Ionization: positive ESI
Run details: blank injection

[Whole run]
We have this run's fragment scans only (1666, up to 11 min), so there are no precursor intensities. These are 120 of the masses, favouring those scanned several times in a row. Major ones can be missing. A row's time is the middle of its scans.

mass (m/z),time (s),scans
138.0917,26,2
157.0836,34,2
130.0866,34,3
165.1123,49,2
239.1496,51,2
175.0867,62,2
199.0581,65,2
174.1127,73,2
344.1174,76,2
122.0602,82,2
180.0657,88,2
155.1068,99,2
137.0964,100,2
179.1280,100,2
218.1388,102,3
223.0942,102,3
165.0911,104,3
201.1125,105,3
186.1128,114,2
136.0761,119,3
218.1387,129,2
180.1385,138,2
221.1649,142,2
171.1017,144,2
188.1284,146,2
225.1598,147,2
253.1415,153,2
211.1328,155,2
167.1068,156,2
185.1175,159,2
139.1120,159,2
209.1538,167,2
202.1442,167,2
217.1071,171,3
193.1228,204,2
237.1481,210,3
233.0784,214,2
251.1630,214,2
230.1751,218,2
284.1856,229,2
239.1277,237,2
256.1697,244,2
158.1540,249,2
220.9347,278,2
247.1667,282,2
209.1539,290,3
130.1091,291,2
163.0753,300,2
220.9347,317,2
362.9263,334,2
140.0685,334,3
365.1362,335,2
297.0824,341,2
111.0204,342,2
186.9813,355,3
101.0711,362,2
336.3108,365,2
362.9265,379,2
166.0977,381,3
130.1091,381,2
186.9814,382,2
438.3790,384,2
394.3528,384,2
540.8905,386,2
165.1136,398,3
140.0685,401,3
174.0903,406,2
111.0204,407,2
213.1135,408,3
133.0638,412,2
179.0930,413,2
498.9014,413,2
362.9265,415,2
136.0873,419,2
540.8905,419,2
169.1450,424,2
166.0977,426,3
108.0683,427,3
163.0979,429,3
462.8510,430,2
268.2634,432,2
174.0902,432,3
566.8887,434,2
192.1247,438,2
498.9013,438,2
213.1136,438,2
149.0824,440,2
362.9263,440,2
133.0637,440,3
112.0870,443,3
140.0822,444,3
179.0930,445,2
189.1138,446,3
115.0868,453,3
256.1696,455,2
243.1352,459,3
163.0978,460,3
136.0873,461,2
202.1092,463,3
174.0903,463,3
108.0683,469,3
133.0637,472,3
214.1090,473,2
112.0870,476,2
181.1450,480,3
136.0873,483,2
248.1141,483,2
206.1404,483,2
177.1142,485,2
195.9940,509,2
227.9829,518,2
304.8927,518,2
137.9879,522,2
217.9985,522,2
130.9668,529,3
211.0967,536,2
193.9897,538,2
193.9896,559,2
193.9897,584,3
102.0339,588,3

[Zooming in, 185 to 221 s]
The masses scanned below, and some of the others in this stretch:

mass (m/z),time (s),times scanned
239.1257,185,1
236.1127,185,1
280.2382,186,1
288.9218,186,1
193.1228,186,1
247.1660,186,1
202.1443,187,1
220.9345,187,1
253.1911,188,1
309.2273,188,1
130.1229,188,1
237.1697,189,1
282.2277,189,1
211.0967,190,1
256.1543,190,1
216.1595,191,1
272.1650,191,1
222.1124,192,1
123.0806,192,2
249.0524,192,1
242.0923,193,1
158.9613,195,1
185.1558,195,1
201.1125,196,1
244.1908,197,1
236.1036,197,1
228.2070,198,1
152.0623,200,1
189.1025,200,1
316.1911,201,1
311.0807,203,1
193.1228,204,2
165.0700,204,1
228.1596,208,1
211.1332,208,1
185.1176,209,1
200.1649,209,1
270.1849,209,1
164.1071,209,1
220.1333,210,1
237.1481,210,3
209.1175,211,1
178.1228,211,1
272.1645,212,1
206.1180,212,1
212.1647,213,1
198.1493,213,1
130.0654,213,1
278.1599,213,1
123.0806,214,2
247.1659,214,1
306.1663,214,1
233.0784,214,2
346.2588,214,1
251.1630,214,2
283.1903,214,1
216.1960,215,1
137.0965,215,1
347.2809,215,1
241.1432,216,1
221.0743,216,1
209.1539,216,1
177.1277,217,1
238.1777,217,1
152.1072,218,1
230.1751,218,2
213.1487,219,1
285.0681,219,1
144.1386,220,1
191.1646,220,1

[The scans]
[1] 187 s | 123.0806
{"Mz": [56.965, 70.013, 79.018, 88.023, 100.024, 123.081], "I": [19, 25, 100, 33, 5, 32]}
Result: Ion C8H11O+, likely [M+H]+ of C8H10O; structure open.
Peak assignments: 123.081 C8H11O+ precursor; 79.018 C5H3O+ (C3H8 lost)

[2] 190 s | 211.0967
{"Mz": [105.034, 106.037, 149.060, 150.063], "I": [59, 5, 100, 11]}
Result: Ion C11H15O4+, likely [M+H]+ of C11H14O4; structure open.
Peak assignments: 149.060 C9H9O2+ (C2H6O2 lost); 105.034 C7H5O+
Chance of each structure for C11H14O4 [M+H]+: 2-(2-Hydroxyethoxy)ethyl benzoate, O=C(OCCOCCO)c1ccccc1 54%; something else 46%

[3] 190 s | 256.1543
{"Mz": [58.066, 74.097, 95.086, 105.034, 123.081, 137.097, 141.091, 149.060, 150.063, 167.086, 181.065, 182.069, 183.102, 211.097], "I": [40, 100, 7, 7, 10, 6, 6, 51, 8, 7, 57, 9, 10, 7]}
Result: Composition C13H22NO4+; not identified further.
Peak assignments: 211.097 C11H15O4+ (C2H7N lost); 183.102 C10H15O3+ (C3H7NO lost); 167.086 C13H11+; 141.091 C8H13O2+; 137.097 C9H13O+; 123.081 C8H11O+; 105.034 C7H5O+; 95.086 C7H11+

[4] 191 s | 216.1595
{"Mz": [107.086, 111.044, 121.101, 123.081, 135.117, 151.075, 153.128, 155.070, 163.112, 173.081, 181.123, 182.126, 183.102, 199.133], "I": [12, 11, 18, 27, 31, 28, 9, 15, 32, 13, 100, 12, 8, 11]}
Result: Ion C11H22NO3+, likely [M+NH4]+ of C11H18O3; structure open.
Peak assignments: 199.133 C11H19O3+ (NH3 lost); 181.123 C11H17O2+ (H2O + NH3 lost); 163.112 C11H15O+ (2 H2O + NH3 lost); 153.128 C10H17O+ (CH5NO2 lost); 135.117 C10H15+; 123.081 C8H11O+; 121.101 C9H13+; 111.044 C6H7O2+; 107.086 C8H11+

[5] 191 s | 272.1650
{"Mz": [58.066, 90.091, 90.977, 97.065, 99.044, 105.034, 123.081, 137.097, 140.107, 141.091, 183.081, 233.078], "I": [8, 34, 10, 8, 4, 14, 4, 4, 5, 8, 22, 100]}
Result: Composition C17H22NO2+; not identified further. A better scan would help confirm this. Much of the strong signal is not assigned to this ion.

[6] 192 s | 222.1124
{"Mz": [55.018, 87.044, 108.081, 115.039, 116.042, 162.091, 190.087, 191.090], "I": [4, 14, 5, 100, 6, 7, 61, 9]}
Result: Ion C12H16NO3+, likely [M+H]+ of C12H15NO3; structure open.
Peak assignments: 190.087 C11H12NO2+ (CH4O lost); 162.091 C10H12NO+ (C2H4O2 lost); 115.039 C5H7O3+; 108.081 C7H10N+; 87.044 C4H7O2+; 55.018 C3H3O+

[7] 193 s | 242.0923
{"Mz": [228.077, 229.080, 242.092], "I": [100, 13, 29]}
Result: Best ion formula, uncertain: C13H12N3O2+.
Peak assignments: 242.092 C13H12N3O2+ precursor; 228.077 C12H10N3O2+ (CH2 lost)

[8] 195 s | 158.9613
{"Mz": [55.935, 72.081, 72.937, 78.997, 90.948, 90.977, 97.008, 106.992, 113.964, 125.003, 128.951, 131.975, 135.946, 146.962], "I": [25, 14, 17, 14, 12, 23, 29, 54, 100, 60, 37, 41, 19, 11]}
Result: Likely salt cluster ion.

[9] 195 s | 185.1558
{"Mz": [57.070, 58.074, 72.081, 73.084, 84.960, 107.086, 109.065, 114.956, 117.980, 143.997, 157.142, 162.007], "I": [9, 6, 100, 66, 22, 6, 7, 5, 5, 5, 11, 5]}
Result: Fragments with one fitting formula: 57.070 C4H9+. No formula scored well. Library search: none.

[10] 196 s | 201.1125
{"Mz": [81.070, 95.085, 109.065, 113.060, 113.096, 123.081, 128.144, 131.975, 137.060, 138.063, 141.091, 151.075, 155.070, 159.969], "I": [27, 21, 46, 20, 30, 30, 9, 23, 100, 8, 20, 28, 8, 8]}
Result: Composition C10H17O4+; not identified further.
Peak assignments: 155.070 C8H11O3+ (C2H6O lost); 151.075 C9H11O2+; 141.091 C8H13O2+ (C2H4O2 lost); 137.060 C8H9O2+; 123.081 C8H11O+ (C2H6O3 lost); 113.096 C7H13O+ (C3H4O3 lost); 113.060 C6H9O2+ (C4H8O2 lost); 109.065 C7H9O+ (C3H8O3 lost); 95.085 C7H11+; 81.070 C6H9+

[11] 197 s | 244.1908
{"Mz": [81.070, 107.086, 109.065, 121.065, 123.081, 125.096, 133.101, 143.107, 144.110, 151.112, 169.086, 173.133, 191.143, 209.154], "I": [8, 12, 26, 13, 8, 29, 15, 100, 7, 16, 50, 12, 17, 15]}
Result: Ion C13H26NO3+, likely [M+NH4]+ of C13H22O3; structure open.
Peak assignments: 209.154 C13H21O2+ (H2O + NH3 lost); 191.143 C13H19O+ (2 H2O + NH3 lost); 173.133 C13H17+; 151.112 C10H15O+; 143.107 C8H15O2+; 133.101 C10H13+; 125.096 C8H13O+; 123.081 C8H11O+; 121.065 C8H9O+; 109.065 C7H9O+; 107.086 C8H11+; 81.070 C6H9+

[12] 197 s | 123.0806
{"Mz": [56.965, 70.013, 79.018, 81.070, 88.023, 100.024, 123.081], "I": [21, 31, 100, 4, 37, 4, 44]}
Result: Ion C8H11O+, likely [M+H]+ of C8H10O; structure open.
Peak assignments: 123.081 C8H11O+ precursor; 81.070 C6H9+ (C2H2O lost); 79.018 C5H3O+ (C3H8 lost)

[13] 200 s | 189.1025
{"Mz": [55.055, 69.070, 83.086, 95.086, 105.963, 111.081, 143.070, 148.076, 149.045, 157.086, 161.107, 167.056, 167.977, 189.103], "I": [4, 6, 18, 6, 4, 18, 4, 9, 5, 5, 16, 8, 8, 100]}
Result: Best ion formula, uncertain: C11H13N2O+.
Peak assignments: 189.103 C11H13N2O+ precursor; 161.107 C10H13N2+ (CO lost); 148.076 C9H10NO+ (C2H3N lost); 111.081 C7H11O+ (C4H2N2 lost); 95.086 C7H11+ (C4H2N2O lost); 69.070 C5H9+; 55.055 C4H7+

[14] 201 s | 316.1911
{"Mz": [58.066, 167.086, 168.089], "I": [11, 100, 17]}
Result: Best ion formula, uncertain: C19H26NO3+.
Peak assignments: 167.086 C13H11+; 58.066 C3H8N+
Chance of each structure for C19H25NO3 [M+H]+: (5alpha,6beta)-4,5-Epoxy-3,6-dimethoxy-17-methylmorphinan, COc1ccc2c3c1OC1C(OC)CCC4C(C2)N(C)CCC341 11%; something else 89%

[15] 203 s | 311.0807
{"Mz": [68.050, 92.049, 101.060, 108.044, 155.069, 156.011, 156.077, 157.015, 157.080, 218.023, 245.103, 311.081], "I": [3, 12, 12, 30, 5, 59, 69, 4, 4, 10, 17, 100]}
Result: [M+H]+, C12H14N4O4S, COc1cc(NS(=O)(=O)c2ccc(N)cc2)nc(OC)n1, Sulfadimethoxine [level 2] Alternative with the same formula: Sulfadoxine (COc1ncnc(NS(=O)(=O)c2ccc(N)cc2)c1OC).
Peak assignments: 311.081 C12H15N4O4S+ precursor; 245.103 C12H13N4O2+ (H2O2S lost); 218.023 C6H8N3O4S+ (C6H7N lost); 156.077 C6H10N3O2+; 156.011 C6H6NO2S+; 108.044 C6H6NO+; 92.049 C6H6N+

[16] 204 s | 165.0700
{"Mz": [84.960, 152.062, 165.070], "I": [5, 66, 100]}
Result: Composition C13H9+; not identified further.
Peak assignments: 165.070 C13H9+ precursor; 152.062 C12H8+•
Chance of each structure for C13H10O [M+H-H2O]+: Benzophenone, O=C(c1ccccc1)c1ccccc1 22%; Xanthene, c1ccc2c(c1)Cc1ccccc1O2 5%; Fluorenol, OC1c2ccccc2-c2ccccc21 5%; 2-[(E)-non-1-en-3,5,7-triynyl]-2,3-dihydrofuran, CC#CC#CC#CC=CC1CC=CO1 4%; something else 64%

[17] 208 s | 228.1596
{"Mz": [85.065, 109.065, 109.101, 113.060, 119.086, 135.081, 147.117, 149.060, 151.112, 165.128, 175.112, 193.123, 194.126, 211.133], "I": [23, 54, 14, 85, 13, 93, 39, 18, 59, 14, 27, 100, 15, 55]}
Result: Composition C12H22NO3+; not identified further.
Peak assignments: 211.133 C12H19O3+ (NH3 lost); 193.123 C12H17O2+ (H2O + NH3 lost); 175.112 C12H15O+ (2 H2O + NH3 lost); 165.128 C11H17O+ (CH5NO2 lost); 151.112 C10H15O+ (C2H7NO2 lost); 147.117 C11H15+; 135.081 C9H11O+; 119.086 C9H11+; 113.060 C6H9O2+; 109.101 C8H13+; 109.065 C7H9O+; 85.065 C5H9O+

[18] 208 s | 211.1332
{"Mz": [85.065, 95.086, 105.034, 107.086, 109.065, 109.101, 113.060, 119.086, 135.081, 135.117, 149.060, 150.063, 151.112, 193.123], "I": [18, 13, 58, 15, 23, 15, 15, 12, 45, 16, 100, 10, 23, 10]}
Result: Composition C12H19O3+; not identified further.
Peak assignments: 193.123 C12H17O2+ (H2O lost); 151.112 C10H15O+ (C2H4O2 lost); 149.060 C9H9O2+; 135.117 C10H15+ (C2H4O3 lost); 135.081 C9H11O+ (C3H8O2 lost); 119.086 C9H11+ (C3H8O3 lost); 113.060 C6H9O2+ (C6H10O lost); 109.101 C8H13+; 109.065 C7H9O+; 107.086 C8H11+; 105.034 C7H5O+; 95.086 C7H11+; 85.065 C5H9O+

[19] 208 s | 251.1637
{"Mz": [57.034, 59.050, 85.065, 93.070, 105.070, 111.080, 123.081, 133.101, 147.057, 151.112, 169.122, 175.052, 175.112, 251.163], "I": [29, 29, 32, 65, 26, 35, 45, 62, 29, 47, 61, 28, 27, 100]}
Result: Composition C15H23O3+; not identified further.
Peak assignments: 251.163 C15H23O3+ precursor; 175.112 C12H15O+ (C3H8O2 lost); 169.122 C10H17O2+ (C5H6O lost); 151.112 C10H15O+; 133.101 C10H13+; 123.081 C8H11O+; 111.080 C7H11O+; 105.070 C8H9+; 93.070 C7H9+; 85.065 C5H9O+; 59.050 C3H7O+; 57.034 C3H5O+

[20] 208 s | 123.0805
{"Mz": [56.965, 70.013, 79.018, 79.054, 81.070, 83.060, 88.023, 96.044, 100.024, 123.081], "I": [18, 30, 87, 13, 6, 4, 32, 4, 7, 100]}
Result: Ion C8H11O+, likely [M+H]+ of C8H10O; structure open.
Peak assignments: 123.081 C8H11O+ precursor; 81.070 C6H9+ (C2H2O lost); 79.054 C6H7+ (C2H4O lost); 79.018 C5H3O+ (C3H8 lost)

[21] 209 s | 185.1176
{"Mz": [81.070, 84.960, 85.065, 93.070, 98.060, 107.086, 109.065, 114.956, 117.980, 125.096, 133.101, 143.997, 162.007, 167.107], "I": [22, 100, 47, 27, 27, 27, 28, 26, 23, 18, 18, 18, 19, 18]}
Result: Losses from the precursor: H2O to 167.107, C2H4O2 to 125.096. Fragments with one fitting formula: 133.101 C10H13+, 107.086 C8H11+, 93.070 C7H9+, 81.070 C6H9+. No formula scored well. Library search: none.

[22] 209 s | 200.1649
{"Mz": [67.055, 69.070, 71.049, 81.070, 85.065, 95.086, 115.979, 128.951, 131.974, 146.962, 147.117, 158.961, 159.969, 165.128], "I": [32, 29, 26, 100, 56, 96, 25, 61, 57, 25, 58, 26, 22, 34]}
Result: Composition C11H22NO2+; not identified further.
Peak assignments: 165.128 C11H17O+ (H2O + NH3 lost); 147.117 C11H15+ (2 H2O + NH3 lost); 95.086 C7H11+; 85.065 C5H9O+; 81.070 C6H9+; 71.049 C4H7O+; 69.070 C5H9+; 67.055 C5H7+

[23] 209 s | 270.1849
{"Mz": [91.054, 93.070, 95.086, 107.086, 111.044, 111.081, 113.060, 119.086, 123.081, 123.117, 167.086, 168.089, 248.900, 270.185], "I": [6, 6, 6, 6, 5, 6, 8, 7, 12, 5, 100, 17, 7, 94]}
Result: Best ion formula, uncertain: C18H24NO+. Likely class: Benzene and substituted derivatives.
Peak assignments: 270.185 C18H24NO+ precursor; 167.086 C13H11+; 123.117 C9H15+; 123.081 C8H11O+; 119.086 C9H11+; 111.081 C7H11O+; 107.086 C8H11+; 95.086 C7H11+; 93.070 C7H9+; 91.054 C7H7+

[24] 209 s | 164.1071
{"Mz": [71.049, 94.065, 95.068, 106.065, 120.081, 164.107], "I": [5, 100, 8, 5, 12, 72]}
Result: Ion C10H14NO+, likely [M+H]+ of C10H13NO; structure open.
Peak assignments: 164.107 C10H14NO+ precursor; 120.081 C8H10N+ (C2H4O lost); 106.065 C7H8N+ (C3H6O lost); 94.065 C6H8N+ (C4H6O lost); 71.049 C4H7O+ (C6H7N lost)

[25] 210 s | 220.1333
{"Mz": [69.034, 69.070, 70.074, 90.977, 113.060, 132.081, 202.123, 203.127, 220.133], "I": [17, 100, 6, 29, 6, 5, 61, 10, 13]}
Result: Ion C13H18NO2+, likely [M+H]+ of C13H17NO2; structure open.
Peak assignments: 220.133 C13H18NO2+ precursor; 202.123 C13H16NO+ (H2O lost); 132.081 C9H10N+ (C4H8O2 lost); 113.060 C6H9O2+; 69.070 C5H9+; 69.034 C4H5O+

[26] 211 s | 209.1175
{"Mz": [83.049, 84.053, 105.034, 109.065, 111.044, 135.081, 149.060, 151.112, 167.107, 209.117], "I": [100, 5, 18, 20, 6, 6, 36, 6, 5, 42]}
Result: Composition C12H17O3+; not identified further.
Peak assignments: 209.117 C12H17O3+ precursor; 167.107 C10H15O2+ (C2H2O lost); 151.112 C10H15O+ (C2H2O2 lost); 149.060 C9H9O2+ (C3H8O lost); 135.081 C9H11O+ (C3H6O2 lost); 111.044 C6H7O2+ (C6H10O lost); 109.065 C7H9O+; 105.034 C7H5O+; 83.049 C5H7O+

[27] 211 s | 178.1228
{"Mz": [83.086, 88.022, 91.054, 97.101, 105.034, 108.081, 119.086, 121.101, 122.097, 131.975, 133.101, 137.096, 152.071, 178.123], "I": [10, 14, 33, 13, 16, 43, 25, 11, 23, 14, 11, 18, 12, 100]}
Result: Composition C11H16NO+; not identified further.
Peak assignments: 178.123 C11H16NO+ precursor; 137.096 C9H13O+ (C2H3N lost); 133.101 C10H13+ (CH3NO lost); 122.097 C8H12N+ (C3H4O lost); 121.101 C9H13+ (C2H3NO lost); 119.086 C9H11+ (C2H5NO lost); 108.081 C7H10N+ (C4H6O lost); 105.034 C7H5O+ (C4H11N lost); 97.101 C7H13+ (C4H3NO lost); 91.054 C7H7+ (C4H9NO lost); 83.086 C6H11+ (C5H5NO lost)

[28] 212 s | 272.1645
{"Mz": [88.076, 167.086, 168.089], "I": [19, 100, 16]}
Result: Neutral formula C17H21NO2 ([M+H]+); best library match Diphenhydramine-N-oxide, SMILES C[N+](C)([O-])CCOC(c1ccccc1)c1ccccc1.
Peak assignments: 167.086 C13H11+ (*C(c1ccccc1)c1ccccc1); 88.076 C4H10NO+ (*CC[N+](C)(C)[O-])

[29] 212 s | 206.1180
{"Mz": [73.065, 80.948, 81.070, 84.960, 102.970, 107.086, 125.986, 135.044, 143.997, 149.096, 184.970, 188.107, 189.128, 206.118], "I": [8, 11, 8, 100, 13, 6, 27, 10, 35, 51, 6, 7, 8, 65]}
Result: Best ion formula, uncertain: C12H16NO2+. Much of the strong signal is not assigned to this ion.

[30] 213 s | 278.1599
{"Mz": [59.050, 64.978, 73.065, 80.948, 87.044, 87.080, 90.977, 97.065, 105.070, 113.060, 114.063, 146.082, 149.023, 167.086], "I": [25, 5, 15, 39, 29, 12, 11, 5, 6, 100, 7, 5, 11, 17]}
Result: Best ion formula, uncertain: C12H24NO6+.
Peak assignments: 149.023 C8H5O3+; 113.060 C6H9O2+; 105.070 C8H9+; 97.065 C6H9O+; 87.080 C5H11O+; 87.044 C4H7O2+; 73.065 C4H9O+; 59.050 C3H7O+

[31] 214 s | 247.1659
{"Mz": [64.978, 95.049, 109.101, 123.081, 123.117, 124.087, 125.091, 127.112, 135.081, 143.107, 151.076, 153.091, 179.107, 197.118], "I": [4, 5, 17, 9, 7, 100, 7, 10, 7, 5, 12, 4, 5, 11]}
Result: Best ion formula, uncertain: C12H19N6+. A better scan would help confirm this.
Peak assignments: 124.087 C6H10N3+; 109.101 C8H13+

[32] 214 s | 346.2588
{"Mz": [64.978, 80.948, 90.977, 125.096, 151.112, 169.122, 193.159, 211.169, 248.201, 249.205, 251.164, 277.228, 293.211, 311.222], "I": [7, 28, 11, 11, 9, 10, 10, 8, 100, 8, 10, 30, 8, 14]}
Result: Composition C18H36NO5+; not identified further.
Peak assignments: 311.222 C18H31O4+ (H2O + NH3 lost); 293.211 C18H29O3+ (2 H2O + NH3 lost); 251.164 C15H23O3+; 248.201 C16H26NO+; 211.169 C13H23O2+; 169.122 C10H17O2+; 151.112 C10H15O+; 125.096 C8H13O+

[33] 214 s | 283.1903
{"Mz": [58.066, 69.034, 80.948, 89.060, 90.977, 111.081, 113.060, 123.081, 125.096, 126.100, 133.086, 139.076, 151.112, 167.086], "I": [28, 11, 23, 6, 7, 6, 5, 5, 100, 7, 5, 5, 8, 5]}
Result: Ion C16H27O4+, likely [M+H]+ of C16H26O4; structure open. A better scan would help confirm this.
Peak assignments: 167.086 C13H11+; 151.112 C10H15O+; 139.076 C8H11O2+; 125.096 C8H13O+; 123.081 C8H11O+; 113.060 C6H9O2+; 111.081 C7H11O+; 69.034 C4H5O+

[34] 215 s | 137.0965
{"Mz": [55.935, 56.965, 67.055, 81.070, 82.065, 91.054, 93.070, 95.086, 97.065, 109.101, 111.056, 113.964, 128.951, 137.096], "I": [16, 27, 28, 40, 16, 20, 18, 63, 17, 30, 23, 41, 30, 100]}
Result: Composition C9H13O+; not identified further.
Peak assignments: 137.096 C9H13O+ precursor; 109.101 C8H13+ (CO lost); 97.065 C6H9O+ (C3H4 lost); 95.086 C7H11+ (C2H2O lost); 93.070 C7H9+ (C2H4O lost); 91.054 C7H7+ (C2H6O lost); 81.070 C6H9+ (C3H4O lost); 67.055 C5H7+ (C4H6O lost)

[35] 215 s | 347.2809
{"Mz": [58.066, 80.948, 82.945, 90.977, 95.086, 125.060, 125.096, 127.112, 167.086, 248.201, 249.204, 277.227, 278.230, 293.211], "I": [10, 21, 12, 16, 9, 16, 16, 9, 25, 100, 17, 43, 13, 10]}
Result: Fragments with one fitting formula: 125.060 C7H9O2+, 95.086 C7H11+, 58.066 C3H8N+. Formula candidates: C20H35N4O+ 0.10. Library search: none.

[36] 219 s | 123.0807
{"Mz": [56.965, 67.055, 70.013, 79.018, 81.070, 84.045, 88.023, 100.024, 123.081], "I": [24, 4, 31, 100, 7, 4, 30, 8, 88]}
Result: Ion C8H11O+, likely [M+H]+ of C8H10O; structure open.
Peak assignments: 123.081 C8H11O+ precursor; 81.070 C6H9+ (C2H2O lost); 79.018 C5H3O+ (C3H8 lost); 67.055 C5H7+ (C3H4O lost)

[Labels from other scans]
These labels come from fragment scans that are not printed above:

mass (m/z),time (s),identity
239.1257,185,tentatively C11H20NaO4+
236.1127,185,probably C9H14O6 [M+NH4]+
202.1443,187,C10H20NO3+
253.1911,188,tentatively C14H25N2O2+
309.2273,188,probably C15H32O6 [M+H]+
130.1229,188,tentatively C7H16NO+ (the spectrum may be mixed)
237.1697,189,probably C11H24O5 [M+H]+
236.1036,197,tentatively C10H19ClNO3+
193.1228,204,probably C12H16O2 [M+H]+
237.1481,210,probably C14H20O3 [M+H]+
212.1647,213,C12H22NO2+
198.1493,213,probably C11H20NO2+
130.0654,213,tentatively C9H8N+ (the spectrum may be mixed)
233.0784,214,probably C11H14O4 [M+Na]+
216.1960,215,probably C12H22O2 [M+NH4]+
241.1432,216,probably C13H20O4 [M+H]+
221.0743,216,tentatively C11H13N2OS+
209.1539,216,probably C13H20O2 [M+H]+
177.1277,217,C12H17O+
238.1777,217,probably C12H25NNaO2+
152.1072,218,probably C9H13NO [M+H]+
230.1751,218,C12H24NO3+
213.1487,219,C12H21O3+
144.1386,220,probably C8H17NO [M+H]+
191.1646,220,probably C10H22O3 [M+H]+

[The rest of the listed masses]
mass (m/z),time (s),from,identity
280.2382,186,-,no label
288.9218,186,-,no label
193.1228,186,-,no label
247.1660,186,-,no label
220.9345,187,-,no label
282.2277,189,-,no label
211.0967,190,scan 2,probably C11H14O4 [M+H]+
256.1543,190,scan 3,C13H22NO4+
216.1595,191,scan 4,probably C11H18O3 [M+NH4]+
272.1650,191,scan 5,probably C17H22NO2+ (the spectrum may be mixed)
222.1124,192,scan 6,probably C12H15NO3 [M+H]+
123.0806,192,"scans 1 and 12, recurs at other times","probably C8H10O [M+H]+ (perhaps background, or a peak's tail)"
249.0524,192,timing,probably [M+K]+ of the molecule that gives 211.0967 (C11H14O4)
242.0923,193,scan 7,tentatively C13H12N3O2+
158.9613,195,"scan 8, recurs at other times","probably a salt cluster ion (perhaps background, or a peak's tail)"
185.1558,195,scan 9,no label
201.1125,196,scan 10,C10H17O4+
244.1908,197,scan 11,probably C13H22O3 [M+NH4]+
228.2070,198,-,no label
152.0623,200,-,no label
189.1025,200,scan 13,tentatively C11H13N2O+
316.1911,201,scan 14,tentatively C19H26NO3+
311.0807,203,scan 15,"putatively Sulfadimethoxine or an isomer, C12H14N4O4S [M+H]+, often an added standard"
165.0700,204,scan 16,C13H9+
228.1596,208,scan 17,C12H22NO3+
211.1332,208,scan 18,C12H19O3+
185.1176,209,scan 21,no label
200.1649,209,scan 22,C11H22NO2+
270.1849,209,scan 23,tentatively C18H24NO+
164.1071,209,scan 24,probably C10H13NO [M+H]+
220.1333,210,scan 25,probably C13H17NO2 [M+H]+
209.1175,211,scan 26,C12H17O3+
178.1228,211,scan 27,C11H16NO+
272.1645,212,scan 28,"putatively Diphenhydramine-N-oxide, C17H21NO2 [M+H]+"
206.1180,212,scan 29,tentatively C12H16NO2+ (the spectrum may be mixed)
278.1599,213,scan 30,tentatively C12H24NO6+
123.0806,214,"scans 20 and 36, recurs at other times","probably C8H10O [M+H]+ (perhaps background, or a peak's tail)"
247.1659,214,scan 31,tentatively C12H19N6+
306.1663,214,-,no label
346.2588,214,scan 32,C18H36NO5+
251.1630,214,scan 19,C15H23O3+
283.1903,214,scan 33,probably C16H26O4 [M+H]+
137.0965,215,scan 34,C9H13O+
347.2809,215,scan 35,no label
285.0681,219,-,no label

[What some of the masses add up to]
- At 190 s, 2 masses probably come from one molecule, C11H14O4: 211.0967 [M+H]+ and 249.0524 [M+K]+.